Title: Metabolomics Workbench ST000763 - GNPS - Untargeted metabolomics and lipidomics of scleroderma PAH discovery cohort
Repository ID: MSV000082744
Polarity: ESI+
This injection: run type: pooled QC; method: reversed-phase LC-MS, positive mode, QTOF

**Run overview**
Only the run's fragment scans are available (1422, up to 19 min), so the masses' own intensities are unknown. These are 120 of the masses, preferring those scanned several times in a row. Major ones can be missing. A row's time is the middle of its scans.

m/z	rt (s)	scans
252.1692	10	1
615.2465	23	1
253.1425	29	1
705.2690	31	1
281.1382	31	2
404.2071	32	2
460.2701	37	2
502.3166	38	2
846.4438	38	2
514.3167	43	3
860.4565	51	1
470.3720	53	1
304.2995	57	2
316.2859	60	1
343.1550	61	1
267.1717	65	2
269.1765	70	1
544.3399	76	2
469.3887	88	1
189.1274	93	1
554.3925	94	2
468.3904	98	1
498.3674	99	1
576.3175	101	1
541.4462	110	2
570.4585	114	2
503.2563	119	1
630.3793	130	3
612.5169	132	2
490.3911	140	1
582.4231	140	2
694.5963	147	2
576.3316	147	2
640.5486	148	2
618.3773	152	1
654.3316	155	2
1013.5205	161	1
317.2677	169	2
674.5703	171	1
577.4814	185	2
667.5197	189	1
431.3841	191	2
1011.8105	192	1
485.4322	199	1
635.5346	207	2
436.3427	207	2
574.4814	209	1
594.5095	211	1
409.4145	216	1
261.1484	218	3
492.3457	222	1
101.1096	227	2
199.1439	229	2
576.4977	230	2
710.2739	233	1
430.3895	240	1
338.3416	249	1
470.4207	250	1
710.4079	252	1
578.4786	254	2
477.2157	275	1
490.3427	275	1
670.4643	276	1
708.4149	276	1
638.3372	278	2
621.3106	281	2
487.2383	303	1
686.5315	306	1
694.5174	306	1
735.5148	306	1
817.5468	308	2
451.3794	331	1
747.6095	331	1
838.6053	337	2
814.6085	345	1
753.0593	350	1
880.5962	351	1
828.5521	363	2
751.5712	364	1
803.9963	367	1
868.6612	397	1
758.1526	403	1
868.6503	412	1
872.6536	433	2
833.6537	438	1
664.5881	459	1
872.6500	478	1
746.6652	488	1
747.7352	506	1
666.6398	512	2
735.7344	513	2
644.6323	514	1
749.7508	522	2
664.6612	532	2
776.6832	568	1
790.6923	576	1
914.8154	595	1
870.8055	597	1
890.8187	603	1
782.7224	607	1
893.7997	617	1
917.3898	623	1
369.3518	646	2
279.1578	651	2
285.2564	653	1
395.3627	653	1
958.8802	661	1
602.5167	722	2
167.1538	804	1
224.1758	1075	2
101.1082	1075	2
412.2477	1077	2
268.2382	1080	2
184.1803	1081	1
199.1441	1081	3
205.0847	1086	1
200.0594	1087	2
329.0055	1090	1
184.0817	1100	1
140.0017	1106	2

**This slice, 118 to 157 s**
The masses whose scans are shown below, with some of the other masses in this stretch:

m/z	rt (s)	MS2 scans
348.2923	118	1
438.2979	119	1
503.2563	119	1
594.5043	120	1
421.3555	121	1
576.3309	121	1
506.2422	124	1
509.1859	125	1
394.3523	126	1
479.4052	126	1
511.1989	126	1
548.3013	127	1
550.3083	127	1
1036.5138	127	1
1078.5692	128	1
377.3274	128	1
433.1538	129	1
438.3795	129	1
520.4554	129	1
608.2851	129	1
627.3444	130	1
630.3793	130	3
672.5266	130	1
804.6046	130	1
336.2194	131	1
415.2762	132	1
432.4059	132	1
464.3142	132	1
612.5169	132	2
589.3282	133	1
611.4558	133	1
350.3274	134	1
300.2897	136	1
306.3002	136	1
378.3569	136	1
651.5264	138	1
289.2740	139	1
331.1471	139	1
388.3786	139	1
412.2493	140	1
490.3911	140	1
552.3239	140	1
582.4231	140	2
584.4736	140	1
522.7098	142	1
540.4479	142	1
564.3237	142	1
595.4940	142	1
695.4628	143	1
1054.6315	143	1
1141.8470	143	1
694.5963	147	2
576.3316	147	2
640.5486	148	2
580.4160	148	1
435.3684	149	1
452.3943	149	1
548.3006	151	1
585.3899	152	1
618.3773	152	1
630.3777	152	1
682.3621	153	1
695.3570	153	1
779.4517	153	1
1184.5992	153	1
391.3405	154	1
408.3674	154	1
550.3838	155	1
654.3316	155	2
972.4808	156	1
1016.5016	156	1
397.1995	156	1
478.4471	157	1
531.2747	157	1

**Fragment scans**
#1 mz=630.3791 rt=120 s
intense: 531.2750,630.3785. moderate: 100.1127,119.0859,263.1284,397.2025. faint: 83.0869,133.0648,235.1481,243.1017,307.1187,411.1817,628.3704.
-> By mass alone: 119.0859 C9H11+, 100.1127 C6H14N+. Candidate ion formulas, none certain: C39H52NO6+ 0.46. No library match.

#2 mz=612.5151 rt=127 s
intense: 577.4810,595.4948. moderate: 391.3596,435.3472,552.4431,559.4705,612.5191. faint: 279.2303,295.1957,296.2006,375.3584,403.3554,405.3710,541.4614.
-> Likely formula C36H66O6 ([M+NH4]+, ion C36H70NO6+).
Annotated peaks:
- m/z 296.2006 C20H26NO+
- m/z 391.3596 C26H47O2+
- m/z 541.4614 C36H61O3+
- m/z 559.4705 C36H63O4+ (2 H2O + NH3 lost)
- m/z 577.4810 C36H65O5+ (H2O + NH3 lost)
- m/z 595.4948 C36H67O6+ (NH3 lost)
- m/z 612.5191 C36H70NO6+ precursor

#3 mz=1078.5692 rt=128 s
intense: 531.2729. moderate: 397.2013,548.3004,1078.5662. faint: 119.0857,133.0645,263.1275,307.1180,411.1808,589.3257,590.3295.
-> Tentative composition C66H80NO12+. Another ion of the same compound would help confirm this. Much of the strong signal is not assigned to this ion.

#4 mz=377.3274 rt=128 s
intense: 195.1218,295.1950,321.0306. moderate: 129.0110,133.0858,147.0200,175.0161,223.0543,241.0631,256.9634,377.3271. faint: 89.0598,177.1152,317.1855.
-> Tentative composition C21H45O5+.

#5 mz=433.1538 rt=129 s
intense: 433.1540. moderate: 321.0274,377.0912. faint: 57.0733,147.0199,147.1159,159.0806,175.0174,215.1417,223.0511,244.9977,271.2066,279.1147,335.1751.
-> Likely formula C24H27O4P ([M+Na]+, ion C24H27NaO4P+). Another ion of the same compound would help confirm this.
Annotated peaks:
- m/z 159.0806 C11H11O+
- m/z 215.1417 C13H20NaO+
- m/z 244.9977 C10H7NaO4P+
- m/z 377.0912 C20H19NaO4P+ (C4H8 lost)
- m/z 433.1540 C24H27NaO4P+ precursor

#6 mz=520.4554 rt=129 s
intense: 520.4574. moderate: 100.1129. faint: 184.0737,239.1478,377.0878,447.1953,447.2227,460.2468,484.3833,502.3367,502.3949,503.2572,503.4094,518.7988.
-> By mass alone: 100.1129 C6H14N+. No confident formula. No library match.

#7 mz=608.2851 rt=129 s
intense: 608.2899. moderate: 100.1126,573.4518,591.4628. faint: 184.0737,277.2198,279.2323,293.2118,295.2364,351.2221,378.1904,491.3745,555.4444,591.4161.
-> By mass alone: 100.1126 C6H14N+. No confident formula. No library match.

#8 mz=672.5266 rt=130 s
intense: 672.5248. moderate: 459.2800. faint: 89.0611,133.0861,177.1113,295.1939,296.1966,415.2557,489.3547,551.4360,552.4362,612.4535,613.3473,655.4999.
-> Likely formula C34H70O11 ([M+NH4]+, ion C34H74NO11+). Class: Organooxygen compounds. This scan alone may not settle the call.
Annotated peaks:
- m/z 133.0861 C6H13O3+
- m/z 295.1939 C20H25NO+•
- m/z 415.2557 C18H39O10+
- m/z 459.2800 C20H43O11+
- m/z 655.4999 C34H71O11+ (NH3 lost)
- m/z 672.5248 C34H74NO11+ precursor
Ranked candidates for C34H70O11 [M+NH4]+:
- CCCCCCCCCCCCCCOCCOCCOCCOCCOCCOCCOCCOCCOCCOCCO 0.44
- something else 0.56

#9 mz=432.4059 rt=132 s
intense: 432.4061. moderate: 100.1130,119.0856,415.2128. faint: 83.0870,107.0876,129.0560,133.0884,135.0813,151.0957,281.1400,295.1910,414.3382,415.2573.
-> By mass alone: 135.0813 C9H11O+, 119.0856 C9H11+, 100.1130 C6H14N+. No confident formula. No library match.

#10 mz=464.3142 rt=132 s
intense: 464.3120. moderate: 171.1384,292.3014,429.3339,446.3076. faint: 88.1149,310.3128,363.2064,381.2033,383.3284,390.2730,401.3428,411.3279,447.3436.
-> Composition C23H47NO6P+; not identified further. This scan alone may not settle the call.

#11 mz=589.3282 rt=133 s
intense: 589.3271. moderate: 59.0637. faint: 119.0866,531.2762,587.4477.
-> Tentative composition C35H45N2O6+. Another ion of the same compound would help confirm this.

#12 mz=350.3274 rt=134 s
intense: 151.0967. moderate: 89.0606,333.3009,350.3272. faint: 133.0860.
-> [M+NH4]+ of C19H40O4; a weak lead is 2-[2-(2-tridecoxyethoxy)ethoxy]ethanol, CCCCCCCCCCCCCOCCOCCOCCO or something close to it. Class: Organooxygen compounds.
Annotated peaks:
- m/z 151.0967 C6H15O4+
- m/z 333.3009 C19H41O4+ (NH3 lost)
- m/z 350.3272 C19H44NO4+ precursor

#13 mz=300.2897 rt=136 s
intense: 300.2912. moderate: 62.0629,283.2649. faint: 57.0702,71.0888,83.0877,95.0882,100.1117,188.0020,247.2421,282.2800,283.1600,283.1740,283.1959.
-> [M+H]+ of C18H37NO2; a weak lead is Palmitoylethanolamide, CCCCCCCCCCCCCCCC(=O)NCCO or something close to it.

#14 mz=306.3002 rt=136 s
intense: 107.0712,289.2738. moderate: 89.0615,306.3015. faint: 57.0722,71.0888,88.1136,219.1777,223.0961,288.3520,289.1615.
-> Tentative composition C17H40NO3+. Another ion of the same compound would help confirm this.
Annotated peaks:
- m/z 107.0712 C4H11O3+
- m/z 289.2738 C17H37O3+ (NH3 lost)
- m/z 306.3015 C17H40NO3+ precursor

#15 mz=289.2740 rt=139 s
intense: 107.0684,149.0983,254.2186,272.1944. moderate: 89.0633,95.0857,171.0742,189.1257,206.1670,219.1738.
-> Tentative composition C17H37O3+. This scan alone may not settle the call.

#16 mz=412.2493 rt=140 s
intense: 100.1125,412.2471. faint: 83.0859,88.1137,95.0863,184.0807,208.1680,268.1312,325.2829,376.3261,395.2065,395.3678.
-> By mass alone: 100.1125 C6H14N+, 83.0859 C6H11+. No confident formula. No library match.

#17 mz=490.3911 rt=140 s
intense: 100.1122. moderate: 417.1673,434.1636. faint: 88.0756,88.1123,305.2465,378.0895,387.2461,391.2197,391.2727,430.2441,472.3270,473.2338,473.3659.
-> Composition C30H52NO4+; not identified further. This scan alone may not settle the call.
Annotated peaks:
- m/z 88.0756 C4H10NO+
- m/z 88.1123 C5H14N+
- m/z 100.1122 C6H14N+
- m/z 305.2465 C20H33O2+
- m/z 473.3659 C30H49O4+ (NH3 lost)

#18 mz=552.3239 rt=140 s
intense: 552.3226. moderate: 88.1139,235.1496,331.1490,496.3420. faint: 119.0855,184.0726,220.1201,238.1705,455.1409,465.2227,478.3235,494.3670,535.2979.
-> Mass differences fit NH3 to 535.2979, C2H2O3 to 478.3235. By mass alone: 119.0855 C9H11+. No confident formula. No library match.

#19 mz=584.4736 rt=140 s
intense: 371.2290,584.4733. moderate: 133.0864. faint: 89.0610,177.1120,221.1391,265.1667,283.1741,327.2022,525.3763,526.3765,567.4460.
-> [M+NH4]+ of C30H62O9; a weak lead is CCCCCCCCCCCCCCOCCOCCOCCOCCOCCOCCOCCOCCO or something close to it. Class: Organooxygen compounds.
Annotated peaks:
- m/z 133.0864 C6H13O3+
- m/z 177.1120 C8H17O4+
- m/z 327.2022 C14H31O8+
- m/z 371.2290 C16H35O9+
- m/z 567.4460 C30H63O9+ (NH3 lost)
- m/z 584.4733 C30H66NO9+ precursor
Ranked candidates for C30H62O9 [M+NH4]+:
- CCCCCCCCCCCCCCOCCOCCOCCOCCOCCOCCOCCOCCO 0.39
- CCCCCCCCCCCCC(C)OCCOCCOCCOCCOCCOCCOCCOCCO (in silico) 0.05
- something else 0.56

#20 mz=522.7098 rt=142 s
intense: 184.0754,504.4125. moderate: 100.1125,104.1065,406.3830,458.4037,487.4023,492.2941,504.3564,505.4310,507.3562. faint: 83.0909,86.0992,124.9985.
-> By mass alone: 104.1065 C5H14NO+, 100.1125 C6H14N+. No confident formula. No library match.

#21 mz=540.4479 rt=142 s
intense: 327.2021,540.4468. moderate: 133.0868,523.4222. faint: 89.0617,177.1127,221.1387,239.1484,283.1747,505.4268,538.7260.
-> Likely formula C28H58O8 ([M+NH4]+, ion C28H62NO8+).
Annotated peaks:
- m/z 283.1747 C12H27O7+
- m/z 327.2021 C14H31O8+
- m/z 523.4222 C28H59O8+ (NH3 lost)
- m/z 540.4468 C28H62NO8+ precursor
Ranked candidates for C28H58O8 [M+NH4]+:
- CCCCCCCCCCCCCCOCCOCCOCCOCCOCCOCCOCCO 0.26
- CCCCCCCCCCCCC(C)OCCOCCOCCOCCOCCOCCOCCO (in silico) 0.06
- something else 0.68

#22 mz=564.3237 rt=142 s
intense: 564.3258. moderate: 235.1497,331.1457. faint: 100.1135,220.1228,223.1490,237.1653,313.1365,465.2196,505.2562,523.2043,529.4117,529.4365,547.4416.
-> Candidate ion formulas, none certain: C34H47NO4P+ 0.13. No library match.

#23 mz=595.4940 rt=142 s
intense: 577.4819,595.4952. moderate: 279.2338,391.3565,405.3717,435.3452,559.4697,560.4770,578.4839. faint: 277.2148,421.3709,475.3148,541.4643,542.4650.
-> Tentative composition C36H67O6+. This scan alone may not settle the call.
Annotated peaks:
- m/z 279.2338 C18H31O2+
- m/z 391.3565 C26H47O2+
- m/z 405.3717 C27H49O2+
- m/z 435.3452 C27H47O4+
- m/z 541.4643 C36H61O3+ (3 H2O lost)
- m/z 577.4819 C36H65O5+ (H2O lost)
- m/z 595.4952 C36H67O6+ precursor

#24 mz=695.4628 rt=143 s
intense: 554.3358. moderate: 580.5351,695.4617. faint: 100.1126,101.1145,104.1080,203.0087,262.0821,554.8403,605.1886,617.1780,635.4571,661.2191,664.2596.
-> By mass alone: 104.1080 C5H14NO+, 100.1126 C6H14N+. No confident formula. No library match.

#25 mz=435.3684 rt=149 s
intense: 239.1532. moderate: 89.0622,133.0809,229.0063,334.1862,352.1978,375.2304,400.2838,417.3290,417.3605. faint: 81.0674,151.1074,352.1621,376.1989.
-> Tentative composition C24H51O6+. This scan alone may not settle the call.

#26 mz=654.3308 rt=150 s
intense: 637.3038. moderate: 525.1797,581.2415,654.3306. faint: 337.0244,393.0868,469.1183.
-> [M+NH4]+ of C33H50O8P2; best candidate, uncertain: CC(C)(C)c1ccc(OP2(=O)OCC3(CO2)COP(=O)(Oc2ccc(C(C)(C)C)cc2C(C)(C)C)OC3)c(C(C)(C)C)c1.
Annotated peaks:
- m/z 393.0868 C15H23O8P2+
- m/z 525.1797 C25H35O8P2+
- m/z 581.2415 C29H43O8P2+ (C4H11N lost)
- m/z 637.3038 C33H51O8P2+ (NH3 lost)
- m/z 654.3306 C33H54NO8P2+ precursor
Ranked candidates for C33H50O8P2 [M+NH4]+:
- CC(C)(C)c1ccc(OP2(=O)OCC3(CO2)COP(=O)(Oc2ccc(C(C)(C)C)cc2C(C)(C)C)OC3)c(C(C)(C)C)c1 0.63
- something else 0.37

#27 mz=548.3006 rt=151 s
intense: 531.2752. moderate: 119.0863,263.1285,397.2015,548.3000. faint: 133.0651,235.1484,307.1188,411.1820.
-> Likely formula C33H38O6 ([M+NH4]+, ion C33H42NO6+).
Annotated peaks:
- m/z 119.0863 C9H11+
- m/z 133.0651 C9H9O+
- m/z 263.1285 C15H19O4+
- m/z 307.1188 C16H19O6+
- m/z 397.2015 C24H29O5+
- m/z 411.1820 C24H27O6+
- m/z 531.2752 C33H39O6+ (NH3 lost)
- m/z 548.3000 C33H42NO6+ precursor

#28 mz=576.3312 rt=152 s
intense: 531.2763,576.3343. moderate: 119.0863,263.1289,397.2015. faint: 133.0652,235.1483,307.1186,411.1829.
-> Mass differences fit C2H7N to 531.2763. By mass alone: 119.0863 C9H11+. Candidate ion formulas, none certain: C35H46NO6+ 0.41. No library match.

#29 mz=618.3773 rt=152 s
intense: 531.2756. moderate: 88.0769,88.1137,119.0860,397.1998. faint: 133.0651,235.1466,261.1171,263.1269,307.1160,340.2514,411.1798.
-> Tentative composition C29H58NNaO9P+. Another ion of the same compound would help confirm this.

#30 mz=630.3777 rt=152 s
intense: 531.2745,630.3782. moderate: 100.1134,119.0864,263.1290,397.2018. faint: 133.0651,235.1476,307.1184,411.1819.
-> By mass alone: 119.0864 C9H11+. Candidate ion formulas, none certain: C32H57NO9P+ 0.24; C39H52NO6+ 0.19. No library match.

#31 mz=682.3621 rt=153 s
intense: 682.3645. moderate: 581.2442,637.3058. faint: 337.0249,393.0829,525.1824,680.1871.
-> Mass differences fit C2H7N to 637.3058. Candidate ion formulas, none certain: C35H56NO10S+ 0.46; C31H56NO15+ 0.11. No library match.

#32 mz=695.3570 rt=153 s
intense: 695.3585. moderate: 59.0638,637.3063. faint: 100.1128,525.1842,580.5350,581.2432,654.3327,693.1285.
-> Tentative composition C35H57N2O8P2+. Another ion of the same compound would help confirm this.
Annotated peaks:
- m/z 100.1128 C6H14N+
- m/z 581.2432 C29H43O8P2+
- m/z 637.3063 C33H51O8P2+ (C2H6N2 lost)
- m/z 654.3327 C33H54NO8P2+ (C2H3N lost)
- m/z 695.3585 C35H57N2O8P2+ precursor

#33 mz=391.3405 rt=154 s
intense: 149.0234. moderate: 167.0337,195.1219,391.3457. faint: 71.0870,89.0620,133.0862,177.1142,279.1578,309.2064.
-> Composition C22H47O5+; not identified further. This scan alone may not settle the call.

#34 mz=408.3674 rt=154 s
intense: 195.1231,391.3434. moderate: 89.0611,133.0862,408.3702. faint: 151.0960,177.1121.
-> [M+NH4]+ of C22H46O5; a weak lead is 2-[2-[2-(2-tetradecoxyethoxy)ethoxy]ethoxy]ethanol, CCCCCCCCCCCCCCOCCOCCOCCOCCO or something close to it. Class: Organooxygen compounds.
Annotated peaks:
- m/z 151.0960 C6H15O4+
- m/z 195.1231 C8H19O5+
- m/z 391.3434 C22H47O5+ (NH3 lost)
- m/z 408.3702 C22H50NO5+ precursor

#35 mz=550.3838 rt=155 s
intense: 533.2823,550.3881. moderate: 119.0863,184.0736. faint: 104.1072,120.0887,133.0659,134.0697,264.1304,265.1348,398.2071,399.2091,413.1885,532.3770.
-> Composition C28H57NO7P+; not identified further.

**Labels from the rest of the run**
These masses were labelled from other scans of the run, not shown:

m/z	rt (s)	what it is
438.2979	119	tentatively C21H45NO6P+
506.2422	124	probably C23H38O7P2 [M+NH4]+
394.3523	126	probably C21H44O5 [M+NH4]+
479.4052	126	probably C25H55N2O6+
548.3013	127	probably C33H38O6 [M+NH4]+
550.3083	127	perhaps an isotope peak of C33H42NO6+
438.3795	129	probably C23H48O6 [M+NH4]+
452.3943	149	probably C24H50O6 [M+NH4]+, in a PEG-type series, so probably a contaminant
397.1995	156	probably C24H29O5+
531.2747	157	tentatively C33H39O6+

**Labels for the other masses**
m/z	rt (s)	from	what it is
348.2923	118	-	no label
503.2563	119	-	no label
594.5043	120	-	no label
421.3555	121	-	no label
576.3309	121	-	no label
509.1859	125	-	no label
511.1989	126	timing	probably [M+Na]+ of the molecule that gives 506.2422 (C23H38O7P2)
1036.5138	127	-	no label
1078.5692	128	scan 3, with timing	probably [2M+NH4]+ of the molecule that gives 548.3013 (C33H38O6)
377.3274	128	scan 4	tentatively C21H45O5+
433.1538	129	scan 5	probably C24H27O4P [M+Na]+
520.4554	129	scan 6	no label
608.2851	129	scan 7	no label
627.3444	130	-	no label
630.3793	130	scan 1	no label
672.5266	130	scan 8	probably C34H70O11 [M+NH4]+
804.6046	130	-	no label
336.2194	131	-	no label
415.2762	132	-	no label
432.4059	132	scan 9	no label
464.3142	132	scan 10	probably C23H47NO6P+
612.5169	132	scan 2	probably C36H66O6 [M+NH4]+
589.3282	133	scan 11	tentatively C35H45N2O6+
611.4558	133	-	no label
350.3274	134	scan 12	tentatively 2-[2-(2-tridecoxyethoxy)ethoxy]ethanol or an isomer, C19H40O4 [M+NH4]+, usually a lab contaminant
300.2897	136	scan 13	tentatively Palmitoylethanolamide or an isomer, C18H37NO2 [M+H]+
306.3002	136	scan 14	tentatively C17H40NO3+
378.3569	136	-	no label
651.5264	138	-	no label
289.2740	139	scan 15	tentatively C17H37O3+
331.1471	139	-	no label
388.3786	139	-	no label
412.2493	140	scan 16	no label
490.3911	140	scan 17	probably C30H52NO4+
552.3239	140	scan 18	no label
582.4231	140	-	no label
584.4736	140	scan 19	tentatively CCCCCCCCCCCCCCOCCOCCOCCOCCOCCOCCOCCOCCO or an isomer, C30H62O9 [M+NH4]+, usually a lab contaminant
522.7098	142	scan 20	no label
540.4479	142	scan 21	probably C28H58O8 [M+NH4]+, in a PEG-type series, so probably a contaminant
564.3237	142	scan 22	no label
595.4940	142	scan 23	tentatively C36H67O6+
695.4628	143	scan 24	no label
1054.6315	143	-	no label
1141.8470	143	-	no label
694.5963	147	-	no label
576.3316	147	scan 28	no label
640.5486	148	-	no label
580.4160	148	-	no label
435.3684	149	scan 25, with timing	probably [M+H]+ of the molecule that gives 452.3943 (C24H50O6), in a PEG-type series, so probably a contaminant
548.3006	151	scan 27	probably C33H38O6 [M+NH4]+
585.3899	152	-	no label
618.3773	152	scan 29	tentatively C29H58NNaO9P+
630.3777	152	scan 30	no label
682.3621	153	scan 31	no label
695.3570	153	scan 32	tentatively C35H57N2O8P2+
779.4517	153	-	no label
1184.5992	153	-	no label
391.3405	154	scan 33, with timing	probably [M+H]+ of the molecule that gives 408.3674 (C22H46O5), usually a lab contaminant
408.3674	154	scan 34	tentatively 2-[2-[2-(2-tetradecoxyethoxy)ethoxy]ethoxy]ethanol or an isomer, C22H46O5 [M+NH4]+, usually a lab contaminant
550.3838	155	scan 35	probably C28H57NO7P+
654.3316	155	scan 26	tentatively CC(C)(C)c1ccc(OP2(=O)OCC3(CO2)COP(=O)(Oc2ccc(C(C)(C)C)cc2C(C)(C)C)OC3)c(C(C)(C)C)c1, C33H50O8P2 [M+NH4]+, usually a lab contaminant
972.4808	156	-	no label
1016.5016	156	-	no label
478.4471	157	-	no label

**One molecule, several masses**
- At 124 s, 2 masses probably come from one molecule, C23H38O7P2: 506.2422 [M+NH4]+ and 511.1989 [M+Na]+.
- At 127 s, 2 masses probably come from one molecule, C33H38O6: 548.3013 [M+NH4]+ and 1078.5692 [2M+NH4]+.
- At 149 s, 2 masses probably come from one molecule, C24H50O6, in a PEG-type series, so probably a contaminant: 452.3943 [M+NH4]+ and 435.3684 [M+H]+.
- At 154 s, 2 masses probably come from one molecule, tentatively 2-[2-[2-(2-tetradecoxyethoxy)ethoxy]ethoxy]ethanol or an isomer (C22H46O5), usually a lab contaminant: 408.3674 [M+NH4]+ and 391.3405 [M+H]+.